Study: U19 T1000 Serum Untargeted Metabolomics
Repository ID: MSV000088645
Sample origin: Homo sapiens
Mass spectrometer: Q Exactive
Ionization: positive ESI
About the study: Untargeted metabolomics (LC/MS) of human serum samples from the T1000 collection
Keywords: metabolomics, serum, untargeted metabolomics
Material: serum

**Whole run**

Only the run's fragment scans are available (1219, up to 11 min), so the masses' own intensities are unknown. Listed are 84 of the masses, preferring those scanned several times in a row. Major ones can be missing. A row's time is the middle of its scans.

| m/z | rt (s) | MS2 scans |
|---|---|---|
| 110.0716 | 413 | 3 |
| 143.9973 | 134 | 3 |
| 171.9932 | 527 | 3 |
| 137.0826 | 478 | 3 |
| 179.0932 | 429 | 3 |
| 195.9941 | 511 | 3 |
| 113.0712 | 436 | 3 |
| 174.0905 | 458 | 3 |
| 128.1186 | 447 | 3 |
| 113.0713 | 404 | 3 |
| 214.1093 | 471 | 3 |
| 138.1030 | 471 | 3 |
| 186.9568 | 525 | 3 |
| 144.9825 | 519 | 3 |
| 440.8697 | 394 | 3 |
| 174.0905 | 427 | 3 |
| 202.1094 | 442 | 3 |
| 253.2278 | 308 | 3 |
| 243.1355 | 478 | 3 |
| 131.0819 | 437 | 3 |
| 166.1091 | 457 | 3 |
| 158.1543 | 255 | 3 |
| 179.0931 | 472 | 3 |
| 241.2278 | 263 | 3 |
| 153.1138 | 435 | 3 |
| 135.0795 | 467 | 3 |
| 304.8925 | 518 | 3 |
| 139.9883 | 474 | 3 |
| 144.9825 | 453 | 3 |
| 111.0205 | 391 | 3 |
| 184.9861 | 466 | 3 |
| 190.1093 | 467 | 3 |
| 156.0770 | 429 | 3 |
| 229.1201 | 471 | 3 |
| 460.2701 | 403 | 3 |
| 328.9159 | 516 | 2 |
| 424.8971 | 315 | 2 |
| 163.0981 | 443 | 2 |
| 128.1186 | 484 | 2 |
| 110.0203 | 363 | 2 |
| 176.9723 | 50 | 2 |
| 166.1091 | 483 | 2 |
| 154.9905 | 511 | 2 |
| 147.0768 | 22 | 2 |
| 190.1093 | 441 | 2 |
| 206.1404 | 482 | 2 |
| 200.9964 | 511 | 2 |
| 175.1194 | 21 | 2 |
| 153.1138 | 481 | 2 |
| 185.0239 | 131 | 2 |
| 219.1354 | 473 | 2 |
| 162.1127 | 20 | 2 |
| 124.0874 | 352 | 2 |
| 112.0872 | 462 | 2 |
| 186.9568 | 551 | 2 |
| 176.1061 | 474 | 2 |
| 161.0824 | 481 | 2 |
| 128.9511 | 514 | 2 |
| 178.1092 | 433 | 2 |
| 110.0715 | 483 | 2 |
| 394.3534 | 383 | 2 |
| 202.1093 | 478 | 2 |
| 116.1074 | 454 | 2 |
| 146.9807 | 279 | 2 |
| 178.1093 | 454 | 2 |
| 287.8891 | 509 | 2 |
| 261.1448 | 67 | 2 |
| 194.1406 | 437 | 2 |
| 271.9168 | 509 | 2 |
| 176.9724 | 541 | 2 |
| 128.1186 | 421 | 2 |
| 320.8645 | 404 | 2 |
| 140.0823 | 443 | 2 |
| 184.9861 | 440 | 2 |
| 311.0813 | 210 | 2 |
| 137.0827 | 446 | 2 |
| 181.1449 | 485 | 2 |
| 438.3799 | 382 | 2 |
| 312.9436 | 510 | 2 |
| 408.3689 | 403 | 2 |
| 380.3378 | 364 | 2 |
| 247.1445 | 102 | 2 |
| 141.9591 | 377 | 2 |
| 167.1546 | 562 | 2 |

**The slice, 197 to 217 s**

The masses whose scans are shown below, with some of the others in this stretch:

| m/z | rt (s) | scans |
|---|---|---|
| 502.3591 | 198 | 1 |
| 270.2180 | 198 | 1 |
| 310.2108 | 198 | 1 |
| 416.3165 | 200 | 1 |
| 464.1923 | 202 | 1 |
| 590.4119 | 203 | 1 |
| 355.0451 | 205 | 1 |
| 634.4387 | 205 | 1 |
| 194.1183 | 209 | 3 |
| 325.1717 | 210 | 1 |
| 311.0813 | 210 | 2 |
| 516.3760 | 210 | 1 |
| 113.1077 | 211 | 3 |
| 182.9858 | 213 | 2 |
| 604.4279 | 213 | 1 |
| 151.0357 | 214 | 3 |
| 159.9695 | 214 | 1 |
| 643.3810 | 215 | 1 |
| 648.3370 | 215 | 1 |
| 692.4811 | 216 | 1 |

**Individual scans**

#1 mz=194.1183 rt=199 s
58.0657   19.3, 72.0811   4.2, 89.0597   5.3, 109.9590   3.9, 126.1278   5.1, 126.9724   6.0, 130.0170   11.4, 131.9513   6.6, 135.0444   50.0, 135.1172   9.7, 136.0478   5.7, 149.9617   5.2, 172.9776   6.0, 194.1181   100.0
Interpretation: Tentative composition C11H16NO2+. Confidence 0.62.
Chance of each structure: (3-carboxyphenyl)methyl-trimethylazanium, C[N+](C)(C)Cc1cccc(C(=O)O)c1 as [M]+ (0.34); (4-carboxyphenyl)methyl-trimethylazanium, C[N+](C)(C)Cc1ccc(C(=O)O)cc1 as [M]+ (0.12); 1,3-Benzodioxolylbutanamine, CCC(N)Cc1ccc2c(c1)OCO2 as [M+H]+ (0.05); something else (0.49)
Peak assignments: 58.0657 = C3H8N+; 72.0811 = C4H10N+; 135.0444 = C8H7O2+; 135.1172 = C10H15+; 194.1181 = precursor

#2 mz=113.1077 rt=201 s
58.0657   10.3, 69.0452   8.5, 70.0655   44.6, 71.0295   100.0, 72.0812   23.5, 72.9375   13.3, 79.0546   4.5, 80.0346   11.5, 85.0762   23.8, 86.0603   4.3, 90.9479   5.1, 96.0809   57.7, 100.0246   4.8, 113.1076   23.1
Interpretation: Ion C6H13N2+, likely [M+H]+ of C6H12N2; structure open. Confidence 0.90.
Peak assignments: 58.0657 = C3H8N+; 69.0452 = C3H5N2+; 70.0655 = C4H8N+; 72.0812 = C4H10N+; 85.0762 = C4H9N2+; 96.0809 = C6H10N+; 113.1076 = precursor

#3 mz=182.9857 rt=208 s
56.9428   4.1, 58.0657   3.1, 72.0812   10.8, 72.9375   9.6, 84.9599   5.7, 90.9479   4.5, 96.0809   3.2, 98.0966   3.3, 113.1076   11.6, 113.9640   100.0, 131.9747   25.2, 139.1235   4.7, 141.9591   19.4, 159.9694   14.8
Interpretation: Likely inorganic or metal-containing ion. Confidence 0.80.

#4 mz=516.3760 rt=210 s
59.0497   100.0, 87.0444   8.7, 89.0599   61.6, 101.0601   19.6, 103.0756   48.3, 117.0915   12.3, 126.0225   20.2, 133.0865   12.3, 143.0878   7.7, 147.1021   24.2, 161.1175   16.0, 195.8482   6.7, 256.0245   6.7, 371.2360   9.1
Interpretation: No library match. No confident formula. Low-mass fragments fit 161.1175 C8H17O3+, 147.1021 C7H15O3+, 133.0865 C6H13O3+, 117.0915 C6H13O2+, 103.0756 C5H11O2+, 101.0601 C5H9O2+, 89.0599 C4H9O2+, 87.0444 C4H7O2+, 59.0497 C3H7O+. Often a marker: 89.0599 (polyethylene glycol unit); isomers are possible.

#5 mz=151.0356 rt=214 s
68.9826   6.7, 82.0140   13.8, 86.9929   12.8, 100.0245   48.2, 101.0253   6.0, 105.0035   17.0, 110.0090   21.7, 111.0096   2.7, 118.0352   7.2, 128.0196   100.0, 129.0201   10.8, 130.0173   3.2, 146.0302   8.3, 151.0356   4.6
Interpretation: Reads as magnesium adduct ion (MgC5H7N2O2+). Confidence 0.79.

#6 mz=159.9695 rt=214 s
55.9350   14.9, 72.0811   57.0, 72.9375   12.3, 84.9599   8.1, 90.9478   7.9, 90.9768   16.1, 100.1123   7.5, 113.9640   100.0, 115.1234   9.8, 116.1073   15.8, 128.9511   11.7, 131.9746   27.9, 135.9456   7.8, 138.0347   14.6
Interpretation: Likely inorganic or metal-containing ion. Confidence 0.80.

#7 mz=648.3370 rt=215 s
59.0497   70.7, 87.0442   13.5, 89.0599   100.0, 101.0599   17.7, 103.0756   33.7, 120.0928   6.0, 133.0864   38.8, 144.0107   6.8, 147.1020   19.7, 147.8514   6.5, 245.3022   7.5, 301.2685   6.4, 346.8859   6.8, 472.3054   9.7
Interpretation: Ion C32H51NNaO11+, likely [M+Na]+ of C32H51NO11; structure open. Confidence 0.88. Class: Steroids and steroid derivatives. Another ion of the same compound would help confirm this.
Peak assignments: 59.0497 = C3H7O+; 87.0442 = C4H7O2+; 89.0599 = C4H9O2+; 101.0599 = C5H9O2+; 103.0756 = C5H11O2+; 133.0864 = C6H13O3+; 147.1020 = C7H15O3+; 472.3054 = C26H43NNaO5+

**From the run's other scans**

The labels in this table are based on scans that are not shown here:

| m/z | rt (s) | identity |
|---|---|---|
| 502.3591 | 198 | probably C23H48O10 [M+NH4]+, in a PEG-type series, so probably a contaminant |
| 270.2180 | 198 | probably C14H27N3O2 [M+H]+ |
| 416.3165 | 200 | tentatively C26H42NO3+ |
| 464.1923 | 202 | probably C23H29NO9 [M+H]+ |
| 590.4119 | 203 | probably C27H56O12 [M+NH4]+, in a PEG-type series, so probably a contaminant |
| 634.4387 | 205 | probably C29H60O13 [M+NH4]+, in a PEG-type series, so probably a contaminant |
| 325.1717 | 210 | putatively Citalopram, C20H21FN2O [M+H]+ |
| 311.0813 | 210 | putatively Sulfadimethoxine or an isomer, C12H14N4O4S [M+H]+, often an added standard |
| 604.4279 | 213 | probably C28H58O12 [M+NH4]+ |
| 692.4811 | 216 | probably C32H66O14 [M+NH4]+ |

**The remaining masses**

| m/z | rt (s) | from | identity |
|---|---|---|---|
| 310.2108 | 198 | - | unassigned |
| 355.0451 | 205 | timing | probably [M+2Na-H]+ of the molecule that gives 311.0813 (putatively Sulfadimethoxine or an isomer), often an added standard |
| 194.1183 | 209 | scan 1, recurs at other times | tentatively C11H16NO2+ (perhaps background, or a peak's tail) |
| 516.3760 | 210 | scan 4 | unassigned |
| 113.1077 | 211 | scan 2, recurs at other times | probably C6H12N2 [M+H]+ (perhaps background, or a peak's tail) |
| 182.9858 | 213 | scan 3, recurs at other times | probably an inorganic or metal-containing ion (perhaps background, or a peak's tail) |
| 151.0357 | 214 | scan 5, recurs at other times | probably a magnesium adduct ion (perhaps background, or a peak's tail) |
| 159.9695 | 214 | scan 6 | probably an inorganic or metal-containing ion |
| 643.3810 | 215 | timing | probably [M+NH4]+ of the molecule that gives 648.3370 (C32H51NO11) |
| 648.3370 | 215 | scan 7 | probably C32H51NO11 [M+Na]+ |

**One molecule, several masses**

- At 210 s, 2 masses probably come from one molecule, putatively Sulfadimethoxine or an isomer (C12H14N4O4S), often an added standard: 311.0813 [M+H]+ and 355.0451 [M+2Na-H]+.
- At 215 s, 2 masses probably come from one molecule, C32H51NO11: 648.3370 [M+Na]+ and 643.3810 [M+NH4]+.